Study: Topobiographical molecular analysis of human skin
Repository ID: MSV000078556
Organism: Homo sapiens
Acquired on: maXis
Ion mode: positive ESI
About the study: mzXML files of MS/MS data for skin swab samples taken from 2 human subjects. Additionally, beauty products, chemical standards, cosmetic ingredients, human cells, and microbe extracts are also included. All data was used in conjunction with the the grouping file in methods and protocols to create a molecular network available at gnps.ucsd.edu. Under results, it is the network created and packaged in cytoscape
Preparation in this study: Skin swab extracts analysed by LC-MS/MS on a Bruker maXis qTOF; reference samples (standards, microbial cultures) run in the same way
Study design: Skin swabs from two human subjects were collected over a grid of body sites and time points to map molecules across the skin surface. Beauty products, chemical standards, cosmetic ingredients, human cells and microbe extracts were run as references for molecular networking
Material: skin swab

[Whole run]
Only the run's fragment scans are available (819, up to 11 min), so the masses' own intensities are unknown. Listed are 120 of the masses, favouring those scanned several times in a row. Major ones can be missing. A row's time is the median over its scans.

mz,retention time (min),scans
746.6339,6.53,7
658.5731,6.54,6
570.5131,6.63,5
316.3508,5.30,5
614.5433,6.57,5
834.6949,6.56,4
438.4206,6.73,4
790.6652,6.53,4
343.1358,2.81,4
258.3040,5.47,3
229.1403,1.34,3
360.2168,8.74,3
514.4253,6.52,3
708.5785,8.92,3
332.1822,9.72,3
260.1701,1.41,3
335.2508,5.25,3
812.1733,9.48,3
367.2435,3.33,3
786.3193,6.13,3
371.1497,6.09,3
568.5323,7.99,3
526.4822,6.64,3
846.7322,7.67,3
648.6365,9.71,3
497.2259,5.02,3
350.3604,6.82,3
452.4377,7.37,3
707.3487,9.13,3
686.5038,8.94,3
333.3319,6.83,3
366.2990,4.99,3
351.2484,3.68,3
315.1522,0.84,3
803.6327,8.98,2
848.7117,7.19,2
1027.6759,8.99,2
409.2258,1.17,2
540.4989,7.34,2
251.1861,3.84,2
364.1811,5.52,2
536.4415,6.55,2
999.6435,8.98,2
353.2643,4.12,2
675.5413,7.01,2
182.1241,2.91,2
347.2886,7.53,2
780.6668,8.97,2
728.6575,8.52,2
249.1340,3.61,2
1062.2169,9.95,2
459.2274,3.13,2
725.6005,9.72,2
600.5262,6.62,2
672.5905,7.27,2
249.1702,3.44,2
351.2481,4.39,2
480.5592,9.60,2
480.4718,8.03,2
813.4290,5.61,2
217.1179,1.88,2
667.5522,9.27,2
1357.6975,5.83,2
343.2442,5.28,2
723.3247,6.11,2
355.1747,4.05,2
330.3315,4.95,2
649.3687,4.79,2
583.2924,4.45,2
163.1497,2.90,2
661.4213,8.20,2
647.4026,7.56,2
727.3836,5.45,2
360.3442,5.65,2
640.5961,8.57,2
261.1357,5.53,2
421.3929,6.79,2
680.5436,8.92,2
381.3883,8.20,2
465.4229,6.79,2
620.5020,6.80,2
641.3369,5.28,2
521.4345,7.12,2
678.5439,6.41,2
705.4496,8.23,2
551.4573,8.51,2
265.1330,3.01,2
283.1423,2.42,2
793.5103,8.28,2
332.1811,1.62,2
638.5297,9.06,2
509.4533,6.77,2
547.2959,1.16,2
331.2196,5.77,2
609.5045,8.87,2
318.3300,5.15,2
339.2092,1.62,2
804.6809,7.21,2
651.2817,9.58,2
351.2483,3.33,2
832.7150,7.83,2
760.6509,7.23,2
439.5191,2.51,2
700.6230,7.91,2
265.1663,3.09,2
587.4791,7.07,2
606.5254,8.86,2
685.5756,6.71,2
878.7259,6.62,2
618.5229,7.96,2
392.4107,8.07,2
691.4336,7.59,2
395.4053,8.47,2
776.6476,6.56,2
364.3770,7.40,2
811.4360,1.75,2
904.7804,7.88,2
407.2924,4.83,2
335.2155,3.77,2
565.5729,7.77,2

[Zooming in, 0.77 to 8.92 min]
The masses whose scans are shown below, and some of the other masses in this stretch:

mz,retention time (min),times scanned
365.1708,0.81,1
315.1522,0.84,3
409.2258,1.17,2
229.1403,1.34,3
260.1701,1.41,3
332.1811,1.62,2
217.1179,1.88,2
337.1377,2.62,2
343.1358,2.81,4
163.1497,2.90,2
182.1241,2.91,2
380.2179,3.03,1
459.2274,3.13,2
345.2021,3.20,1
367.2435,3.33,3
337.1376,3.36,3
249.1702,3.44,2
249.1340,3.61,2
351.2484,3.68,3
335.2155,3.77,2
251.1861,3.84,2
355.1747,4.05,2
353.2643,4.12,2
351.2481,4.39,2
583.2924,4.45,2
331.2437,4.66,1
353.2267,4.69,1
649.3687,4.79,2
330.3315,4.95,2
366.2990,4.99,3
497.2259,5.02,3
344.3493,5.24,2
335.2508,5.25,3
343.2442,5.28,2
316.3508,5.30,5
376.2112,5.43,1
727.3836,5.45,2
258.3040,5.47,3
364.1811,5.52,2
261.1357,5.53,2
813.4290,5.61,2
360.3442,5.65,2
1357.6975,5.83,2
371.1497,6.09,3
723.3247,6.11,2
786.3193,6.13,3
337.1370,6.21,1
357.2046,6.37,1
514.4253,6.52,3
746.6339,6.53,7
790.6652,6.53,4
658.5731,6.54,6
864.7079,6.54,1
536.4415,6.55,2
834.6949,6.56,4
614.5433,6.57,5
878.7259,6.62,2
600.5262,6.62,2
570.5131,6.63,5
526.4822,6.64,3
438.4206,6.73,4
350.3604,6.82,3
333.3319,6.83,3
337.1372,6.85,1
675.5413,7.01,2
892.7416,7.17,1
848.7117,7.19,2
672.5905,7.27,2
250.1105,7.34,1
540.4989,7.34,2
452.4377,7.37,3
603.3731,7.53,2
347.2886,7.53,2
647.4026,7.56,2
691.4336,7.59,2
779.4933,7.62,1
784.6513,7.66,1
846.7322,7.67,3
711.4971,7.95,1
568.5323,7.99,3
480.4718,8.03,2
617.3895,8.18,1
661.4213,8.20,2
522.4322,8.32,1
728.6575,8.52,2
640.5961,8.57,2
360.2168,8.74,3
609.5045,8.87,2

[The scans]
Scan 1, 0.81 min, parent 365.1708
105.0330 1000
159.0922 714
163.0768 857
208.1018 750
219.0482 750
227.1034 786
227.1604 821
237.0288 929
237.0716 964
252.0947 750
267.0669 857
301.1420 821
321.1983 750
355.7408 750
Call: Ion formula probably C18H25N2O6+. This spectrum alone may not be enough to confirm it.

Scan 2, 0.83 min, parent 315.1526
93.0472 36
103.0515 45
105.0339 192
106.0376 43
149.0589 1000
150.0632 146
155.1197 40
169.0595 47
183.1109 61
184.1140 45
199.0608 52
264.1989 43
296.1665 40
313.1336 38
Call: Ion formula probably C17H24NaO4+.
Ranked candidates for C17H24O4 [M+Na]+:
- 2-octanoyloxyethyl benzoate, CCCCCCCC(=O)OCCOC(=O)c1ccccc1, p=19%
- 2-(2-ethylhexanoyloxy)ethyl benzoate, CCCCC(CC)C(=O)OCCOC(=O)c1ccccc1, p=5%
- none of these, p=76%
Peaks:
- 169.0595 C10H10NaO+
- 149.0589 C9H9O2+
- 105.0339 C7H5O+

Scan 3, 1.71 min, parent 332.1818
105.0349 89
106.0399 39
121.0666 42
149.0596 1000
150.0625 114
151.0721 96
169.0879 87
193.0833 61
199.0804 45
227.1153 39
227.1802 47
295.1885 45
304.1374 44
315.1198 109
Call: Ion formula probably C19H26NO4+. A better scan would help confirm this.
Peaks:
- 227.1802 C17H23+
- 193.0833 C11H13O3+
- 149.0596 C9H9O2+

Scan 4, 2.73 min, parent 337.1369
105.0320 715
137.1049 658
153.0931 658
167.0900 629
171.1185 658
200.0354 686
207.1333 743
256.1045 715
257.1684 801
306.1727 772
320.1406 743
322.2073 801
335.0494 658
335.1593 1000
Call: Ion formula probably C19H22NaO4+. This ion alone may not settle the call.

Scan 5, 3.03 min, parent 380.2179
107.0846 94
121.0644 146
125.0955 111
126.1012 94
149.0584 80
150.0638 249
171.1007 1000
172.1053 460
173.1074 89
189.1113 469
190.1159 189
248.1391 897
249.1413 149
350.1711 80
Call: Ion formula probably C19H30N3O5+. A better scan would help confirm this.
Peaks:
- 350.1711 C17H24N3O5+ (loss of C2H6)
- 189.1113 C9H17O4+
- 171.1007 C9H15O3+
- 150.0638 C7H8N3O+
- 149.0584 C9H9O2+
- 126.1012 C6H12N3+
- 125.0955 C8H13O+
- 121.0644 C8H9O+
- 107.0846 C8H11+

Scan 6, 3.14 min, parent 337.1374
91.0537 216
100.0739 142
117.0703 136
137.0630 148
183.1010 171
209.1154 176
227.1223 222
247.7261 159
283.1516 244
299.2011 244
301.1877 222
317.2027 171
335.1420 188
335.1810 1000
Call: Ion formula probably C19H22NaO4+. This ion alone may not settle the call.

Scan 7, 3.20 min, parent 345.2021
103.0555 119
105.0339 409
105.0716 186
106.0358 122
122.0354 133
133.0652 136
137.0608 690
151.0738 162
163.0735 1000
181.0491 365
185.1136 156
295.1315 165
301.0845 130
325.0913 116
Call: Ion formula probably C21H29O4+. A better scan would help confirm this.
Peaks:
- 181.0491 C9H9O4+
- 163.0735 C10H11O2+
- 151.0738 C9H11O2+
- 137.0608 C8H9O2+
- 133.0652 C9H9O+
- 105.0339 C7H5O+
- 103.0555 C8H7+

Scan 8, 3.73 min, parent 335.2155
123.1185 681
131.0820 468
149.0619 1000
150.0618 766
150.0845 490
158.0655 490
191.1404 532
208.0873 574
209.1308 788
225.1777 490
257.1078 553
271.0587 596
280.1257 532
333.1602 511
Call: Ion formula probably C18H32NaO4+. This ion alone may not settle the call.

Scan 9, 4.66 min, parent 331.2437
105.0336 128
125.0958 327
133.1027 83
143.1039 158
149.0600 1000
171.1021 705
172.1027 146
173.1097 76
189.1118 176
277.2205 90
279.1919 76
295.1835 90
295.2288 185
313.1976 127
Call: [M+H]+ of C18H34O5; best candidate, uncertain: 9-(9-hydroxynonoxy)-9-oxononanoic acid, O=C(O)CCCCCCCC(=O)OCCCCCCCCCO.
Ranked candidates for C18H34O5 [M+H]+:
- 9-(9-hydroxynonoxy)-9-oxononanoic acid, O=C(O)CCCCCCCC(=O)OCCCCCCCCCO, p=60%
- none of these, p=40%
Peaks:
- 279.1919 C17H27O3+
- 189.1118 C9H17O4+
- 171.1021 C9H15O3+
- 149.0600 C9H9O2+
- 125.0958 C8H13O+
- 105.0336 C7H5O+

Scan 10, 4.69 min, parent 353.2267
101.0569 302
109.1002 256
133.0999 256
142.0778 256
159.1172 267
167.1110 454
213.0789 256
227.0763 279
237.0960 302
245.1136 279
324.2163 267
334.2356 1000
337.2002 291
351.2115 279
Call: Appears at about the same time as scan 9, and the two masses fit one molecule, C18H34O5, as [M+H]+ there and [M+Na]+ here. That would make the ion C18H34NaO5+.

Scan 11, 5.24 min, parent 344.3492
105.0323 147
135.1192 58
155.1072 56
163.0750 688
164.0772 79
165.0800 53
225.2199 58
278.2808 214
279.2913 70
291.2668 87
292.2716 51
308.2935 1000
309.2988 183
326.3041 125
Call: Ion formula probably C21H46NO2+. A better scan would help confirm this. Much of the strong signal is not assigned to this ion.

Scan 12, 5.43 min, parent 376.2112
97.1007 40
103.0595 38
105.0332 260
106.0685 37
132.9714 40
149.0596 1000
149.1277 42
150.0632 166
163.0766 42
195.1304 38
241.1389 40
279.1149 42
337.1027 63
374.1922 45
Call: Ion formula probably C21H30NO5+. This ion alone may not settle the call.
Peaks:
- 149.0596 C9H9O2+
- 105.0332 C7H5O+
- 97.1007 C7H13+

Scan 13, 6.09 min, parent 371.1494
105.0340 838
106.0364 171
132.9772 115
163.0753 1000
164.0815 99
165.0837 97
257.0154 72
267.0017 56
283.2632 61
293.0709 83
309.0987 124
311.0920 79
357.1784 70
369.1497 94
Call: Ion formula probably C21H23O6+. A better scan would help confirm this.
Peaks:
- 311.0920 C18H15O5+ (loss of C3H8O)
- 163.0753 C10H11O2+
- 132.9772 C3HO6+
- 105.0340 C7H5O+

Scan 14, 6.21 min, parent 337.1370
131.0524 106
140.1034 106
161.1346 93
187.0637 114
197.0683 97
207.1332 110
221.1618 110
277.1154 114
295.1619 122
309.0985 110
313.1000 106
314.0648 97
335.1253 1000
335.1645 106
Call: Ion formula probably C19H22NaO4+. This ion alone may not settle the call.

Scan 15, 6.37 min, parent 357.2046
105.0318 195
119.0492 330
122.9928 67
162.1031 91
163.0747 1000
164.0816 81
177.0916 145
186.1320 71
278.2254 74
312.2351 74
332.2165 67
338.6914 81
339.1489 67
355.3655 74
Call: C22H29O4+; most likely C22H28O4 as [M+H]+. No structure assigned.
Peaks:
- 177.0916 C11H13O2+
- 163.0747 C10H11O2+
- 119.0492 C8H7O+
- 105.0318 C7H5O+

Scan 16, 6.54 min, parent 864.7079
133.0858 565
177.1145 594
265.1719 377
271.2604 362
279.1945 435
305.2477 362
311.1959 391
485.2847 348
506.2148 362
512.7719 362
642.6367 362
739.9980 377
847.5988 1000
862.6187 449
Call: Ion formula probably C55H94NO6+.
Peaks:
- 642.6367 C40H84NO4+
- 485.2847 C29H41O6+
- 311.1959 C21H27O2+
- 305.2477 C20H33O2+
- 279.1945 C17H27O3+
- 271.2604 C17H35O2+

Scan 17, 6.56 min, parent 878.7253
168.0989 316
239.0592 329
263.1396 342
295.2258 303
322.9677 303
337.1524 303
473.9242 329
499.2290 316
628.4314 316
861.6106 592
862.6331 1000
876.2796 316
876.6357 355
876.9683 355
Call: Ion formula probably C56H96NO6+.

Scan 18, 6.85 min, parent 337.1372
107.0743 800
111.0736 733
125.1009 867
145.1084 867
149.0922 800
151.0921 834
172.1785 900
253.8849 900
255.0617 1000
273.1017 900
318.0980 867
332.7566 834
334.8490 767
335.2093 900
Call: Ion formula probably C19H22NaO4+. This ion alone may not settle the call.

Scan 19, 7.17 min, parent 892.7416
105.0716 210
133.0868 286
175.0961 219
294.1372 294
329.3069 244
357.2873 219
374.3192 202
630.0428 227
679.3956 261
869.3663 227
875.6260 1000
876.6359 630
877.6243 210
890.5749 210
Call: Ion formula probably C57H98NO6+.

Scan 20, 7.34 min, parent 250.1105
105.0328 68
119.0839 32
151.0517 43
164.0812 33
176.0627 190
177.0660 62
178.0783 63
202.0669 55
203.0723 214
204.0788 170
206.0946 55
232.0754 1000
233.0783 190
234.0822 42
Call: Reads as calcium adduct ion (CaC12H20NO2+).

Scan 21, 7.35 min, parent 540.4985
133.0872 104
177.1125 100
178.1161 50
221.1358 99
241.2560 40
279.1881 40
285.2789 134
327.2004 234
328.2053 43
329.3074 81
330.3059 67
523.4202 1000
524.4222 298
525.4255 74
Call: Ion formula probably C33H66NO4+. Much of the strong signal is not assigned to this ion.

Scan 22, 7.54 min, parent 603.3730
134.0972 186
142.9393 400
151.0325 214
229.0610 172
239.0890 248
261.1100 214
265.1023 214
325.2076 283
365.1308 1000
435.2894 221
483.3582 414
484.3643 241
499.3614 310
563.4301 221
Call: Ion formula probably C28H59O11S+. This ion alone may not settle the call.

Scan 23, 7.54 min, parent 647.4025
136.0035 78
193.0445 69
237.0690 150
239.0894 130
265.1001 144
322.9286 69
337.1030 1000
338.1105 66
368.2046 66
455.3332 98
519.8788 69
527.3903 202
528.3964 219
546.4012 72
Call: Ion formula probably C30H63O12S+. This ion alone may not settle the call.

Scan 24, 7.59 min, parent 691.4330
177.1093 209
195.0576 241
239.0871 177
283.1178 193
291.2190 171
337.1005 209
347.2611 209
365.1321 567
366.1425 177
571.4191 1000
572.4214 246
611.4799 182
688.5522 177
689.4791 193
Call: Ion formula probably C34H68KO11+. This ion alone may not settle the call.

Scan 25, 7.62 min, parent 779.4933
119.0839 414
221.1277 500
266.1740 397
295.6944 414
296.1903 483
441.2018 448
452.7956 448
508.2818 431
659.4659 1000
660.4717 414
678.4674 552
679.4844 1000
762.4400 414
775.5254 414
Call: Ion formula probably C38H76KO13+. This ion alone may not settle the call.

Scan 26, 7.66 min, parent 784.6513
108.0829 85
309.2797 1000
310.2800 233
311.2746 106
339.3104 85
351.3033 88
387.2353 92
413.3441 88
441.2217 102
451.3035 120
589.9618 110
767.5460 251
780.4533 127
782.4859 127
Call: Ion formula probably C49H86NO6+.
Peaks:
- 451.3035 C26H43O6+
- 351.3033 C26H39+
- 311.2746 C23H35+
- 309.2797 C20H37O2+

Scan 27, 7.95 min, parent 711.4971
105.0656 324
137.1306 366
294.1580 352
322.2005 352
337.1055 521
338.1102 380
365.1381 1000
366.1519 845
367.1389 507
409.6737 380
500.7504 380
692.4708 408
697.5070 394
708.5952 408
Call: Ion formula probably C38H73NaO8P+. This ion alone may not settle the call.

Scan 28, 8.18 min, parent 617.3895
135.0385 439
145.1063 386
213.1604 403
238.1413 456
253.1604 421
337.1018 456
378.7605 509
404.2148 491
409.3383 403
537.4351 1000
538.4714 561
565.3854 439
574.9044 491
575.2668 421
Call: Ion formula probably C29H61O11S+. This ion alone may not settle the call.

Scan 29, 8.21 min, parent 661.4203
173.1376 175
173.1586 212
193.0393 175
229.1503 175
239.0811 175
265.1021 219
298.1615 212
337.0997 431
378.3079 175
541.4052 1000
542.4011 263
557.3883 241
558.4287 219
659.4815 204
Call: Ion formula probably C31H65O12S+. This ion alone may not settle the call.

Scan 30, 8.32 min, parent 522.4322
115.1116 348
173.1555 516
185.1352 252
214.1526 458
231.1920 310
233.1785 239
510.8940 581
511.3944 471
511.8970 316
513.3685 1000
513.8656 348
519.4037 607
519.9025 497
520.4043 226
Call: Ion formula probably C28H60NO7+. A better scan would help confirm this.

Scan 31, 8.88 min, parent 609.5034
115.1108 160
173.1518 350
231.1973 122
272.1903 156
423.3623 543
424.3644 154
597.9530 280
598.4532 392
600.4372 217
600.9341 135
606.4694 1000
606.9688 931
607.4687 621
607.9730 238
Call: Ion formula probably C32H69N2O8+. This ion alone may not settle the call.

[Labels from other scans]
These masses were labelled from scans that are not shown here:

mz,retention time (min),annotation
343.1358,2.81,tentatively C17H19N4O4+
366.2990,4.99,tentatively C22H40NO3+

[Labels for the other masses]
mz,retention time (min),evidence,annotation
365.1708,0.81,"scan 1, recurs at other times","tentatively C18H25N2O6+ (perhaps background, or a peak's tail)"
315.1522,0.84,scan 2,tentatively C17H24NaO4+
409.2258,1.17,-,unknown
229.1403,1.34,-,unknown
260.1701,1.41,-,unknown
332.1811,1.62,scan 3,tentatively C19H26NO4+
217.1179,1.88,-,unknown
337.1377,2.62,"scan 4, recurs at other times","tentatively C19H22NaO4+ (perhaps background, or a peak's tail)"
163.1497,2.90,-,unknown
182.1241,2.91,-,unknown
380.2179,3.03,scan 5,tentatively C19H30N3O5+
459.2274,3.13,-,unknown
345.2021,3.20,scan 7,tentatively C21H29O4+
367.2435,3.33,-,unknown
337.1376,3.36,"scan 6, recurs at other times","tentatively C19H22NaO4+ (perhaps background, or a peak's tail)"
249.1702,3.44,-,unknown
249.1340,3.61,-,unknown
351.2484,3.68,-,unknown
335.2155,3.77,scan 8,tentatively C18H32NaO4+
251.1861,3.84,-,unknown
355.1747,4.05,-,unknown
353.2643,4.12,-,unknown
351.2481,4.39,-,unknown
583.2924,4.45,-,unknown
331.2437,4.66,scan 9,"tentatively 9-(9-hydroxynonoxy)-9-oxononanoic acid, C18H34O5 [M+H]+"
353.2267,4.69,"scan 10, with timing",probably [M+Na]+ of the molecule that gives 331.2437 (tentatively 9-(9-hydroxynonoxy)-9-oxononanoic acid)
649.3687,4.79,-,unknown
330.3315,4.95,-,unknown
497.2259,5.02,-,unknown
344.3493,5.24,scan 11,tentatively C21H46NO2+ (the spectrum may be mixed)
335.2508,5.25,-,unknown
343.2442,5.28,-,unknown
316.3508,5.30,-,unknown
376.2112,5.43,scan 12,tentatively C21H30NO5+
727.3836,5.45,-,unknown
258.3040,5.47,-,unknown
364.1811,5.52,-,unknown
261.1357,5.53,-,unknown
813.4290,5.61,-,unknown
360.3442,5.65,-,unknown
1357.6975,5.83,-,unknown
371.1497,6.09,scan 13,tentatively C21H23O6+
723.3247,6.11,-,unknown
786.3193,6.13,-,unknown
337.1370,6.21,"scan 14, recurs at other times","tentatively C19H22NaO4+ (perhaps background, or a peak's tail)"
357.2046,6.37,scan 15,probably C22H28O4 [M+H]+
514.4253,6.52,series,"probably a PEG-type polymer or detergent, one of a series 44.026 Da apart in neutral mass"
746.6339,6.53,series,"probably a PEG-type polymer or detergent, one of a series 44.026 Da apart in neutral mass"
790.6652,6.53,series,"probably a PEG-type polymer or detergent, one of a series 44.026 Da apart in neutral mass"
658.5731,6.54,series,"probably a PEG-type polymer or detergent, one of a series 44.026 Da apart in neutral mass"
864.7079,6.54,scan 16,tentatively C55H94NO6+
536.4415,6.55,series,"probably a PEG-type polymer or detergent, one of a series 44.026 Da apart in neutral mass"
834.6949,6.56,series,"probably a PEG-type polymer or detergent, one of a series 44.026 Da apart in neutral mass"
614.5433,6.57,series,"probably a PEG-type polymer or detergent, one of a series 44.026 Da apart in neutral mass"
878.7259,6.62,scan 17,"tentatively C56H96NO6+, in a PEG-type series, so probably a contaminant"
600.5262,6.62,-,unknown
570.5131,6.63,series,"probably a PEG-type polymer or detergent, one of a series 44.026 Da apart in neutral mass"
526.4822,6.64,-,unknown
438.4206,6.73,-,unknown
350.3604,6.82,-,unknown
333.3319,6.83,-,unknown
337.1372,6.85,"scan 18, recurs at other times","tentatively C19H22NaO4+ (perhaps background, or a peak's tail)"
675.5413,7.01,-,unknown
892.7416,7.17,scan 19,"tentatively C57H98NO6+, in a PEG-type series, so probably a contaminant"
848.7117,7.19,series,"probably a PEG-type polymer or detergent, one of a series 44.026 Da apart in neutral mass"
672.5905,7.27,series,"probably a PEG-type polymer or detergent, one of a series 44.026 Da apart in neutral mass"
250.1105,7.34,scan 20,probably a calcium adduct ion
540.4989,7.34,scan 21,tentatively C33H66NO4+ (the spectrum may be mixed)
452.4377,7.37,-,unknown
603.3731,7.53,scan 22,"tentatively C28H59O11S+, in a PEG-type series, so probably a contaminant"
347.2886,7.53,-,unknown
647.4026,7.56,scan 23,"tentatively C30H63O12S+, in a PEG-type series, so probably a contaminant"
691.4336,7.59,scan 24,"tentatively C34H68KO11+, in a PEG-type series, so probably a contaminant"
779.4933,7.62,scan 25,"tentatively C38H76KO13+, in a PEG-type series, so probably a contaminant"
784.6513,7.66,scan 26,tentatively C49H86NO6+
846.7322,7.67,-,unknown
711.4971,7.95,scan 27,tentatively C38H73NaO8P+
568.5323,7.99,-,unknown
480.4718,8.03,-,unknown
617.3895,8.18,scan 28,tentatively C29H61O11S+
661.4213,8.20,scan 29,"tentatively C31H65O12S+, in a PEG-type series, so probably a contaminant"
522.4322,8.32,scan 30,tentatively C28H60NO7+
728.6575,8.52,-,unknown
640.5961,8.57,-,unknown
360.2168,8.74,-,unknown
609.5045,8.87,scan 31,tentatively C32H69N2O8+

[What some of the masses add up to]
- At 4.66 min, 2 masses probably come from one molecule, tentatively 9-(9-hydroxynonoxy)-9-oxononanoic acid (C18H34O5): 331.2437 [M+H]+ and 353.2267 [M+Na]+.